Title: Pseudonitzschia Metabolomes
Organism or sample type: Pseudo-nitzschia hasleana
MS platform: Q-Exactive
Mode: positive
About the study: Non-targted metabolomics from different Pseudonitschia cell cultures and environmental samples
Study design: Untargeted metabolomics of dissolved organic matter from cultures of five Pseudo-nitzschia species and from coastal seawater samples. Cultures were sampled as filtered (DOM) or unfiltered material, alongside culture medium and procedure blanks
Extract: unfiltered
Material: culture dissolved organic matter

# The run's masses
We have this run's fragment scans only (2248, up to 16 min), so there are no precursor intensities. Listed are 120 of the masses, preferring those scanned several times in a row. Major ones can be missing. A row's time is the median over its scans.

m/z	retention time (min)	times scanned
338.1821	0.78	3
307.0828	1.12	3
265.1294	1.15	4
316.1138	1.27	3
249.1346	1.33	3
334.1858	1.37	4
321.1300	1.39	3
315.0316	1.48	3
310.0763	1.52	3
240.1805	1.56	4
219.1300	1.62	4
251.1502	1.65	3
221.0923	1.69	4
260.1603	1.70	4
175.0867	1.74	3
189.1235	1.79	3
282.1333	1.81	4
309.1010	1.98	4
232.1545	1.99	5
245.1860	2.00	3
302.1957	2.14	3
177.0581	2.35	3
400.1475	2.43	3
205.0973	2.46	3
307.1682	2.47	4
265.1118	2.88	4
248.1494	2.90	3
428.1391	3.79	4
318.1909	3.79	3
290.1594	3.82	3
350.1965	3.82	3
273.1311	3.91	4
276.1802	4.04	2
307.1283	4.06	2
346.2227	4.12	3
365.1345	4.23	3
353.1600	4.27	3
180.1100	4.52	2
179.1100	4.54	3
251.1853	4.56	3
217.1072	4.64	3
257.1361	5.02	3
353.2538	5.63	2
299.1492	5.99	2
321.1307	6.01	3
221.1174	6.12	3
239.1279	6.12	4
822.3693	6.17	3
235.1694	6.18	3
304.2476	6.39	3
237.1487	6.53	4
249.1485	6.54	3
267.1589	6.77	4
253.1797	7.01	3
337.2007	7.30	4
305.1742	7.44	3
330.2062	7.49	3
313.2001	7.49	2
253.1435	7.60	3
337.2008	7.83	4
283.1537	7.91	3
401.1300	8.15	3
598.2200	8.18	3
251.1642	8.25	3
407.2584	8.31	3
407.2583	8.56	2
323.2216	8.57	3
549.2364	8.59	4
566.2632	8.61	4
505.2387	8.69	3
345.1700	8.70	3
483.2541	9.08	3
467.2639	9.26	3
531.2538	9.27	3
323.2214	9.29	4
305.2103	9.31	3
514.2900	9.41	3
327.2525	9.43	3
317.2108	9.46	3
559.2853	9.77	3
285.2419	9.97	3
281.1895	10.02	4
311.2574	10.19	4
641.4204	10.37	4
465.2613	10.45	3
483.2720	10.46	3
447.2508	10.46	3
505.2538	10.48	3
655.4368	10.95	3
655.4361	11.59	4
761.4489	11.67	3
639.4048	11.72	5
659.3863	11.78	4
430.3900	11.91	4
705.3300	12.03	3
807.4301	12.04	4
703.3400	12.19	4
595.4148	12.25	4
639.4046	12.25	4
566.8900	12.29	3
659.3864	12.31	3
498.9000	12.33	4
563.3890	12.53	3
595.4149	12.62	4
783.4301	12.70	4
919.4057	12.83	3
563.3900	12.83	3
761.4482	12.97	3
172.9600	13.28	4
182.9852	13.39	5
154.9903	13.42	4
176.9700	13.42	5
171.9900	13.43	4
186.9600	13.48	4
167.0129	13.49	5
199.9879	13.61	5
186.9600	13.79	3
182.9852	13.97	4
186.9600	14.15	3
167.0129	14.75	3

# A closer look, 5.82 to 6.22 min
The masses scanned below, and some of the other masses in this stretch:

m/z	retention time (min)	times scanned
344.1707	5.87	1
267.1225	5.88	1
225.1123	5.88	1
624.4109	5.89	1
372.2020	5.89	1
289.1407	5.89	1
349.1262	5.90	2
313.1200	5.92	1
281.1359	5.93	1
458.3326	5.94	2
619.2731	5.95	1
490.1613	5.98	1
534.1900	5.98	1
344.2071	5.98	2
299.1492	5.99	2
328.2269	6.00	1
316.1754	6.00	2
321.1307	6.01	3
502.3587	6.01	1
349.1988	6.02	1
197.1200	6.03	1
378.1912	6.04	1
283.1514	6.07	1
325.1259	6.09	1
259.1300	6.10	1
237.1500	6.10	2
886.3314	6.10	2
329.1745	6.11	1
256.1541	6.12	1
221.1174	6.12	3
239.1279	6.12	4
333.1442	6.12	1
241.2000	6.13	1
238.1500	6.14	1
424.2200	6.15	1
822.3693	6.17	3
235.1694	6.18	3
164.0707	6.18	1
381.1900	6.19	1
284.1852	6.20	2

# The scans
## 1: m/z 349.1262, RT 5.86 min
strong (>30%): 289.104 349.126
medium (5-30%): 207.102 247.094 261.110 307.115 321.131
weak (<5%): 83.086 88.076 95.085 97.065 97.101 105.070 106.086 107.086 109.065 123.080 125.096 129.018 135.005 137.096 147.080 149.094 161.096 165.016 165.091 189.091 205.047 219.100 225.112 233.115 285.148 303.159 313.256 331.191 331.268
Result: Ion C16H22NaO7+, likely [M+Na]+ of C16H22O7; structure open. Estimated probability 0.98.
Peak formulas, by exact mass:
- 165.091 C10H13O2+
- 207.102 C12H15O3+
- 225.112 C12H17O4+
- 233.115 C12H18NaO3+
- 247.094 C12H16NaO4+
- 261.110 C13H18NaO4+ (loss of C3H4O3)
- 289.104 C14H18NaO5+ (loss of C2H4O2)
- 307.115 C14H20NaO6+ (loss of C2H2O)
- 321.131 C15H22NaO6+ (loss of CO)
- 349.126 C16H22NaO7+ precursor

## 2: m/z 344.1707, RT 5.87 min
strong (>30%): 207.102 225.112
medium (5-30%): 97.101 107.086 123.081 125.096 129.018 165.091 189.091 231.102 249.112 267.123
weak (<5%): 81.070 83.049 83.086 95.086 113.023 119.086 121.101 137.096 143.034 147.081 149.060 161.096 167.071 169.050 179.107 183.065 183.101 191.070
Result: Appears at about the same time as scan 1, and the two masses fit one molecule, C16H22O7, as [M+Na]+ there and [M+NH4]+ here. That would make the ion C16H26NO7+.
Peak formulas, by exact mass:
- 97.101 C7H13+
- 107.086 C8H11+
- 123.081 C8H11O+
- 125.096 C8H13O+
- 129.018 C5H5O4+
- 165.091 C10H13O2+
- 189.091 C12H13O2+
- 207.102 C12H15O3+
- 225.112 C12H17O4+
- 231.102 C14H15O3+
- 249.112 C14H17O4+
- 267.123 C14H19O5+ (loss of C2H7NO2)

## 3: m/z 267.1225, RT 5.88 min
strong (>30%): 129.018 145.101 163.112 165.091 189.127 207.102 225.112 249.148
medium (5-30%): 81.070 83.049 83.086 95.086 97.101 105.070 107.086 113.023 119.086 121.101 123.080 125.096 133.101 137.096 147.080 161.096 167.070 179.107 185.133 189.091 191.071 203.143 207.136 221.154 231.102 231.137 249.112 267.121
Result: The ion is C14H19O5+. Estimated probability 1.00.
Peak formulas, by exact mass:
- 81.070 C6H9+
- 83.049 C5H7O+
- 83.086 C6H11+
- 95.086 C7H11+
- 97.101 C7H13+
- 105.070 C8H9+
- 107.086 C8H11+
- 113.023 C5H5O3+
- 119.086 C9H11+
- 121.101 C9H13+
- 123.080 C8H11O+
- 125.096 C8H13O+
- 129.018 C5H5O4+
- 133.101 C10H13+
- 137.096 C9H13O+
- 145.101 C11H13+
- 147.080 C10H11O+
- 161.096 C11H13O+
- 163.112 C11H15O+
- 165.091 C10H13O2+
- 167.070 C9H11O3+
- 179.107 C11H15O2+ (loss of C3H4O3)
- 189.091 C12H13O2+ (loss of C2H6O3)
- 189.127 C13H17O+ (loss of CH2O4)
- 191.071 C11H11O3+ (loss of C3H8O2)
- 207.102 C12H15O3+ (loss of C2H4O2)
- 225.112 C12H17O4+ (loss of C2H2O)
- 231.102 C14H15O3+ (loss of 2 H2O)
- 249.112 C14H17O4+ (loss of H2O)
- 267.121 C14H19O5+ precursor

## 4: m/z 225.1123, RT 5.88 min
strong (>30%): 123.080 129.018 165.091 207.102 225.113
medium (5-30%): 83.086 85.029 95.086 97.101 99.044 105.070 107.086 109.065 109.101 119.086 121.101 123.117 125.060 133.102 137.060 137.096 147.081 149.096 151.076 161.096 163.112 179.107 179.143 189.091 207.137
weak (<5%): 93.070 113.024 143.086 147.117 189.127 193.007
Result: The ion is C12H17O4+. Estimated probability 1.00.
Peak formulas, by exact mass:
- 83.086 C6H11+
- 85.029 C4H5O2+
- 93.070 C7H9+
- 95.086 C7H11+
- 97.101 C7H13+
- 99.044 C5H7O2+
- 105.070 C8H9+
- 107.086 C8H11+
- 109.065 C7H9O+
- 109.101 C8H13+
- 113.024 C5H5O3+
- 119.086 C9H11+
- 121.101 C9H13+
- 123.080 C8H11O+
- 123.117 C9H15+
- 125.060 C7H9O2+
- 129.018 C5H5O4+ (loss of C7H12)
- 133.102 C10H13+ (loss of C2H4O4)
- 137.060 C8H9O2+ (loss of C4H8O2)
- 137.096 C9H13O+ (loss of C3H4O3)
- 147.081 C10H11O+ (loss of C2H6O3)
- 147.117 C11H15+ (loss of CH2O4)
- 149.096 C10H13O+ (loss of C2H4O3)
- 151.076 C9H11O2+ (loss of C3H6O2)
- 161.096 C11H13O+ (loss of CH2O2 + H2O)
- 163.112 C11H15O+ (loss of CH2O3)
- 165.091 C10H13O2+ (loss of C2H4O2)
- 179.107 C11H15O2+ (loss of CH2O2)
- 189.091 C12H13O2+ (loss of 2 H2O)
- 207.102 C12H15O3+ (loss of H2O)
- 225.113 C12H17O4+ precursor

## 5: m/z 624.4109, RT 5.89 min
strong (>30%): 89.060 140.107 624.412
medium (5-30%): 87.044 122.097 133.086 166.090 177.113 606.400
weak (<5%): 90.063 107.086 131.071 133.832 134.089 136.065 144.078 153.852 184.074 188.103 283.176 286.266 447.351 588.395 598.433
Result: Formula only (level 4): C34H57NO9, [M+H]+.
Peak formulas, by exact mass:
- 87.044 C4H7O2+
- 122.097 C8H12N+
- 140.107 C8H14NO+
- 606.400 C34H56NO8+ (loss of H2O)
- 624.412 C34H58NO9+ precursor

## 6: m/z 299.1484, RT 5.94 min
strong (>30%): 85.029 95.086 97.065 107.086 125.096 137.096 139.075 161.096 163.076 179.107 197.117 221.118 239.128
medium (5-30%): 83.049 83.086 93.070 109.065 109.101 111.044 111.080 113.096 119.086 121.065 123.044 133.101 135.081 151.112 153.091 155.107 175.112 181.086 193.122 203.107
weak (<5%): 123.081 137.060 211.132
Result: Ion C15H23O6+, likely [M+H]+ of C15H22O6; structure open. Estimated probability 0.92.
Peak formulas, by exact mass:
- 83.049 C5H7O+
- 83.086 C6H11+
- 85.029 C4H5O2+
- 93.070 C7H9+
- 95.086 C7H11+
- 97.065 C6H9O+
- 107.086 C8H11+
- 109.065 C7H9O+
- 109.101 C8H13+
- 111.044 C6H7O2+
- 111.080 C7H11O+
- 113.096 C7H13O+
- 119.086 C9H11+
- 121.065 C8H9O+
- 123.044 C7H7O2+
- 123.081 C8H11O+
- 125.096 C8H13O+
- 133.101 C10H13+
- 135.081 C9H11O+
- 137.096 C9H13O+
- 139.075 C8H11O2+
- 151.112 C10H15O+
- 153.091 C9H13O2+
- 155.107 C9H15O2+
- 161.096 C11H13O+
- 163.076 C10H11O2+
- 175.112 C12H15O+
- 179.107 C11H15O2+
- 181.086 C10H13O3+
- 193.122 C12H17O2+
- 197.117 C11H17O3+
- 203.107 C13H15O2+
- 211.132 C12H19O3+ (loss of C3H4O3)
- 221.118 C13H17O3+ (loss of C2H6O3)
- 239.128 C13H19O4+ (loss of C2H4O2)

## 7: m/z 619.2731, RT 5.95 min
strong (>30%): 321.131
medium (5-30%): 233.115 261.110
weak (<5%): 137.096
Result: Appears at about the same time as scan 6, and together they fit one molecule, C15H22O6, as [M+H]+ there and [2M+Na]+ here. That would make the ion C30H44NaO12+.
Peak formulas, by exact mass:
- 233.115 C12H18NaO3+
- 261.110 C13H18NaO4+
- 321.131 C15H22NaO6+

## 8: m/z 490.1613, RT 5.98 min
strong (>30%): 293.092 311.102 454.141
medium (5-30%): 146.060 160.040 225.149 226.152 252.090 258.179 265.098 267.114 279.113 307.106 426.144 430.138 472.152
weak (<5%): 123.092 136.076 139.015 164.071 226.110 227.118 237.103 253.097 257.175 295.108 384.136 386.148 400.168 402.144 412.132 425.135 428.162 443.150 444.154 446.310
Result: Ion C26H24N3O7+, likely [M+H]+ of C26H23N3O7; structure open. Estimated probability 0.95.
Peak formulas, by exact mass:
- 136.076 C8H10NO+
- 146.060 C9H8NO+
- 160.040 C9H6NO2+
- 164.071 C9H10NO2+
- 227.118 C14H15N2O+
- 253.097 C15H13N2O2+
- 265.098 C16H13N2O2+
- 267.114 C16H15N2O2+
- 279.113 C17H15N2O2+
- 293.092 C17H13N2O3+
- 295.108 C17H15N2O3+
- 307.106 C15H17NO6+•
- 311.102 C17H15N2O4+
- 426.144 C25H20N3O4+ (loss of CH2O2 + H2O)
- 428.162 C25H22N3O4+ (loss of CH2O3)
- 454.141 C26H20N3O5+ (loss of 2 H2O)
- 472.152 C26H22N3O6+ (loss of H2O)

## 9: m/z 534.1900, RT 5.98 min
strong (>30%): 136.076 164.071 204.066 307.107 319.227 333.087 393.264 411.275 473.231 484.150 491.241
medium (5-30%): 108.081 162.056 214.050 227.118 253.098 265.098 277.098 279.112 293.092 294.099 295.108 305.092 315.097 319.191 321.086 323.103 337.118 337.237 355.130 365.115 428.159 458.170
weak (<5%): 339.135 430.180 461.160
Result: Low-mass fragments fit 136.076 C8H10NO+, 108.081 C7H10N+. Possible markers: 136.076 (tyrosine immonium). No formula scored well. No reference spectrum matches.

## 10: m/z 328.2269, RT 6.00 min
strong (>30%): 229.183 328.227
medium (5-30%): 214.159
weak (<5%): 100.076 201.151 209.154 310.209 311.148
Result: Ion formula probably C21H30NO2+. Estimated probability 0.80.
Peak formulas, by exact mass:
- 214.159 C15H20N+
- 229.183 C16H23N+•
- 328.227 C21H30NO2+ precursor

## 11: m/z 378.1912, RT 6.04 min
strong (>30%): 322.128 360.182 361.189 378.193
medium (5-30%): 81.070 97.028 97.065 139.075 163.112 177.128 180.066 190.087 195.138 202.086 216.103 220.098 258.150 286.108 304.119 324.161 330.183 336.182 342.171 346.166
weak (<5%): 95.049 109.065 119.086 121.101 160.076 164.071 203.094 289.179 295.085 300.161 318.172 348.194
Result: The ion is C20H28NO6+. Estimated probability 0.99.
Peak formulas, by exact mass:
- 81.070 C6H9+
- 95.049 C6H7O+
- 97.028 C5H5O2+
- 97.065 C6H9O+
- 109.065 C7H9O+
- 119.086 C9H11+
- 121.101 C9H13+
- 139.075 C8H11O2+
- 160.076 C10H10NO+
- 163.112 C11H15O+
- 164.071 C9H10NO2+
- 177.128 C12H17O+
- 180.066 C9H10NO3+
- 190.087 C11H12NO2+
- 195.138 C12H19O2+
- 202.086 C12H12NO2+
- 216.103 C13H14NO2+
- 220.098 C12H14NO3+
- 258.150 C16H20NO2+
- 304.119 C16H18NO5+ (loss of C4H10O)
- 322.128 C16H20NO6+ (loss of C4H8)
- 324.161 C20H22NO3+ (loss of 3 H2O)
- 342.171 C20H24NO4+ (loss of 2 H2O)
- 346.166 C19H24NO5+ (loss of CH4O)
- 360.182 C20H26NO5+ (loss of H2O)
- 361.189 C20H27NO5+•
- 378.193 C20H28NO6+ precursor

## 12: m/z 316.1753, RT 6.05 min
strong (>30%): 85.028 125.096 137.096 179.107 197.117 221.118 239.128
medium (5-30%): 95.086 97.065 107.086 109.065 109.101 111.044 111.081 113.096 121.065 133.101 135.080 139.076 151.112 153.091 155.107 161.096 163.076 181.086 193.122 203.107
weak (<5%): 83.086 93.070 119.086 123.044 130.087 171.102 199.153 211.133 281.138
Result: Comes out with scan 6, and together they fit one molecule, C15H22O6, as [M+H]+ there and [M+NH4]+ here. The ion is then C15H26NO6+.
Peak formulas, by exact mass:
- 85.028 C4H5O2+
- 93.070 C7H9+
- 95.086 C7H11+
- 97.065 C6H9O+
- 107.086 C8H11+
- 109.065 C7H9O+
- 109.101 C8H13+
- 111.044 C6H7O2+
- 111.081 C7H11O+
- 113.096 C7H13O+
- 119.086 C9H11+
- 121.065 C8H9O+
- 123.044 C7H7O2+
- 125.096 C8H13O+
- 133.101 C10H13+
- 135.080 C9H11O+
- 137.096 C9H13O+
- 139.076 C8H11O2+
- 151.112 C10H15O+
- 153.091 C9H13O2+
- 155.107 C9H15O2+
- 161.096 C11H13O+
- 163.076 C10H11O2+
- 179.107 C11H15O2+
- 181.086 C10H13O3+
- 193.122 C12H17O2+
- 197.117 C11H17O3+
- 203.107 C13H15O2+
- 211.133 C12H19O3+
- 221.118 C13H17O3+
- 239.128 C13H19O4+ (loss of C2H7NO2)

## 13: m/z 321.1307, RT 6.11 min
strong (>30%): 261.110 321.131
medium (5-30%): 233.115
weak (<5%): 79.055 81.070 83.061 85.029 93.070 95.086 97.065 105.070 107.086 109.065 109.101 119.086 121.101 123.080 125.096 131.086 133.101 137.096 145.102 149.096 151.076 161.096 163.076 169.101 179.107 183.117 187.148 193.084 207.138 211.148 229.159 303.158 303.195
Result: Elutes with scan 6, and together they fit one molecule, C15H22O6, as [M+H]+ there and [M+Na]+ here. The ion is then C15H22NaO6+.
Peak formulas, by exact mass:
- 79.055 C6H7+
- 81.070 C6H9+
- 85.029 C4H5O2+
- 93.070 C7H9+
- 95.086 C7H11+
- 97.065 C6H9O+
- 105.070 C8H9+
- 107.086 C8H11+
- 109.065 C7H9O+
- 109.101 C8H13+
- 119.086 C9H11+
- 121.101 C9H13+
- 123.080 C8H11O+
- 125.096 C8H13O+
- 131.086 C10H11+
- 133.101 C10H13+
- 137.096 C9H13O+
- 145.102 C11H13+
- 149.096 C10H13O+
- 151.076 C9H11O2+
- 161.096 C11H13O+
- 163.076 C10H11O2+
- 169.101 C13H13+
- 179.107 C11H15O2+
- 183.117 C14H15+
- 193.084 C9H14NaO3+
- 207.138 C13H19O2+
- 233.115 C12H18NaO3+ (loss of C3H4O3)
- 261.110 C13H18NaO4+ (loss of C2H4O2)
- 321.131 C15H22NaO6+ precursor

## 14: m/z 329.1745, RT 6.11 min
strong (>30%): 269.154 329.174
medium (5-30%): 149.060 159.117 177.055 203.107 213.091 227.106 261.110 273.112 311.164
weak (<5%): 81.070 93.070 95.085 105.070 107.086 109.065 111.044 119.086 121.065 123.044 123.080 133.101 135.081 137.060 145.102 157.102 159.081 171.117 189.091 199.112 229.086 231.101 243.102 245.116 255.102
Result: The ion is C20H25O4+. Estimated probability 1.00.
Peak formulas, by exact mass:
- 81.070 C6H9+
- 93.070 C7H9+
- 95.085 C7H11+
- 105.070 C8H9+
- 109.065 C7H9O+
- 111.044 C6H7O2+
- 119.086 C9H11+
- 121.065 C8H9O+
- 123.044 C7H7O2+
- 123.080 C8H11O+
- 133.101 C10H13+
- 135.081 C9H11O+
- 137.060 C8H9O2+
- 149.060 C9H9O2+
- 157.102 C12H13+
- 159.081 C11H11O+
- 159.117 C12H15+
- 171.117 C13H15+
- 177.055 C10H9O3+
- 189.091 C12H13O2+
- 199.112 C14H15O+
- 203.107 C13H15O2+
- 213.091 C14H13O2+
- 227.106 C15H15O2+
- 229.086 C14H13O3+
- 231.101 C14H15O3+ (loss of C6H10O)
- 243.102 C15H15O3+ (loss of C5H10O)
- 245.116 C15H17O3+ (loss of C5H8O)
- 255.102 C16H15O3+ (loss of C4H10O)
- 269.154 C18H21O2+ (loss of C2H4O2)
- 273.112 C16H17O4+ (loss of C4H8)
- 311.164 C20H23O3+ (loss of H2O)
- 329.174 C20H25O4+ precursor

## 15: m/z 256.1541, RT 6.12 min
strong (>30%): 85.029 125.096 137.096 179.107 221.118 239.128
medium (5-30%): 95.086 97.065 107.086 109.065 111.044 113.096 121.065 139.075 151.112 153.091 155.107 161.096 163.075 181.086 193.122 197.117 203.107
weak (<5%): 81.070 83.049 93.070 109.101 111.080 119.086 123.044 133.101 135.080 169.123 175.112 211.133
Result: Ion C13H22NO4+, likely [M+NH4]+ of C13H18O4; structure open. Estimated probability 0.99.
Peak formulas, by exact mass:
- 83.049 C5H7O+
- 85.029 C4H5O2+
- 93.070 C7H9+
- 95.086 C7H11+
- 97.065 C6H9O+
- 107.086 C8H11+
- 109.065 C7H9O+
- 109.101 C8H13+
- 111.044 C6H7O2+
- 113.096 C7H13O+
- 121.065 C8H9O+
- 125.096 C8H13O+
- 137.096 C9H13O+
- 139.075 C8H11O2+
- 151.112 C10H15O+
- 153.091 C9H13O2+
- 155.107 C9H15O2+
- 161.096 C11H13O+
- 163.075 C10H11O2+
- 179.107 C11H15O2+ (loss of C2H7NO2)
- 181.086 C10H13O3+ (loss of C3H9NO)
- 193.122 C12H17O2+ (loss of CH5NO2)
- 197.117 C11H17O3+ (loss of C2H5NO)
- 203.107 C13H15O2+ (loss of 2 H2O + NH3)
- 221.118 C13H17O3+ (loss of H2O + NH3)
- 239.128 C13H19O4+ (loss of NH3)

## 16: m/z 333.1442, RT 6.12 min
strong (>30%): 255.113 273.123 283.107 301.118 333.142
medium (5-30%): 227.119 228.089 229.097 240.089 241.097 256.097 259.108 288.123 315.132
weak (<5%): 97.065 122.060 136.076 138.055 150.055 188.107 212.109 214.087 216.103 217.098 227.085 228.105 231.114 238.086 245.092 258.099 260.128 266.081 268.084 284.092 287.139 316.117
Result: Ion C17H21N2O5+, likely [M+H]+ of C17H20N2O5; structure open. Estimated probability 0.87.
Peak formulas, by exact mass:
- 214.087 C13H12NO2+
- 216.103 C13H14NO2+
- 227.119 C14H15N2O+
- 229.097 C13H13N2O2+
- 240.089 C14H12N2O2+•
- 241.097 C14H13N2O2+ (loss of C3H8O3)
- 245.092 C13H13N2O3+ (loss of C4H8O2)
- 255.113 C15H15N2O2+ (loss of C2H6O3)
- 256.097 C15H14NO3+ (loss of C2H7NO2)
- 259.108 C14H15N2O3+ (loss of C3H6O2)
- 273.123 C15H17N2O3+ (loss of C2H4O2)
- 283.107 C16H15N2O3+
- 287.139 C16H19N2O3+ (loss of CH2O2)
- 288.123 C16H18NO4+ (loss of CH3NO)
- 301.118 C16H17N2O4+ (loss of CH4O)
- 333.142 C17H21N2O5+ precursor

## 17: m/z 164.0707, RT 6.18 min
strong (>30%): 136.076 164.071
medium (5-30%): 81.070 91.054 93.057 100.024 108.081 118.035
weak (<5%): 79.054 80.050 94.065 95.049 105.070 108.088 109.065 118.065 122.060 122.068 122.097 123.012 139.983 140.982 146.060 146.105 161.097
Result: The ion is C9H10NO2+. Estimated probability 1.00.
Peak formulas, by exact mass:
- 79.054 C6H7+ (loss of C3H3NO2)
- 80.050 C5H6N+ (loss of C4H4O2)
- 81.070 C6H9+ (loss of C3HNO2)
- 91.054 C7H7+ (loss of C2H3NO2)
- 93.057 C6H7N+•
- 94.065 C6H8N+ (loss of C3H2O2)
- 105.070 C8H9+ (loss of CHNO2)
- 108.081 C7H10N+ (loss of C2O2)
- 109.065 C7H9O+ (loss of C2HNO)
- 118.065 C8H8N+ (loss of CH2O2)
- 122.060 C7H8NO+ (loss of C2H2O)
- 136.076 C8H10NO+ (loss of CO)
- 146.060 C9H8NO+ (loss of H2O)
- 164.071 C9H10NO2+ precursor

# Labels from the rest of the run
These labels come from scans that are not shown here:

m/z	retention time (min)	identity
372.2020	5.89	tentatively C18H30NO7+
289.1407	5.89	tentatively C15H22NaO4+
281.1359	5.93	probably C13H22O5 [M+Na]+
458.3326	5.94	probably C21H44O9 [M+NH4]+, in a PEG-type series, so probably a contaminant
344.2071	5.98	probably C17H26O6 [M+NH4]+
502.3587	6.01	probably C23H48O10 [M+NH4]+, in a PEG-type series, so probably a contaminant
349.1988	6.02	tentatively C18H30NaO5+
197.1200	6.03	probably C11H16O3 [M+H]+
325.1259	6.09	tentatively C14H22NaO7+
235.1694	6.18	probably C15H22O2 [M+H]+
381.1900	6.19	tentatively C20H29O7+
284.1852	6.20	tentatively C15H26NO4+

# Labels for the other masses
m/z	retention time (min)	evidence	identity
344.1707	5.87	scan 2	probably C16H22O7 [M+NH4]+
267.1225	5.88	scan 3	C14H19O5+
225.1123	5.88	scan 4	C12H17O4+
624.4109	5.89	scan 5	probably C34H57NO9 [M+H]+
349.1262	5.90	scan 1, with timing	probably [M+Na]+ of the molecule that gives 344.1707 (C16H22O7)
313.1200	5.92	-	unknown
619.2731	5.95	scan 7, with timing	probably [2M+Na]+ of the molecule that gives 299.1492 (C15H22O6)
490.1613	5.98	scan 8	probably C26H23N3O7 [M+H]+
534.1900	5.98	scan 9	unknown
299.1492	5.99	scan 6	probably C15H22O6 [M+H]+
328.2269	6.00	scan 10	tentatively C21H30NO2+
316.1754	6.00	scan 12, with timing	probably [M+NH4]+ of the molecule that gives 299.1492 (C15H22O6)
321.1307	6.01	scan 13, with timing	probably [M+Na]+ of the molecule that gives 299.1492 (C15H22O6)
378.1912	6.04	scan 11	C20H28NO6+
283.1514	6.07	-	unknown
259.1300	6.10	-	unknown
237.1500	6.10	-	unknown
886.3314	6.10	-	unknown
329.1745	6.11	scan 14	C20H25O4+
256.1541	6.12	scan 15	probably C13H18O4 [M+NH4]+
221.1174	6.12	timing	probably [M+H-H2O]+ of the molecule that gives 256.1541 (C13H18O4)
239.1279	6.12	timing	probably [M+H]+ of the molecule that gives 256.1541 (C13H18O4)
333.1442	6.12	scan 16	probably C17H20N2O5 [M+H]+
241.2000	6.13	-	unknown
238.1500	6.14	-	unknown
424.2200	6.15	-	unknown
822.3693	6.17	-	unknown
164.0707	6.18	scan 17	C9H10NO2+

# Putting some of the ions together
- At 5.87 min, 2 masses probably come from one molecule, C16H22O7: 344.1707 [M+NH4]+ and 349.1262 [M+Na]+.
- At 5.99 min, 4 masses probably come from one molecule, C15H22O6: 299.1492 [M+H]+, 321.1307 [M+Na]+, 316.1754 [M+NH4]+ and 619.2731 [2M+Na]+.
- At 6.12 min, 3 masses probably come from one molecule, C13H18O4: 256.1541 [M+NH4]+, 239.1279 [M+H]+ and 221.1174 [M+H-H2O]+.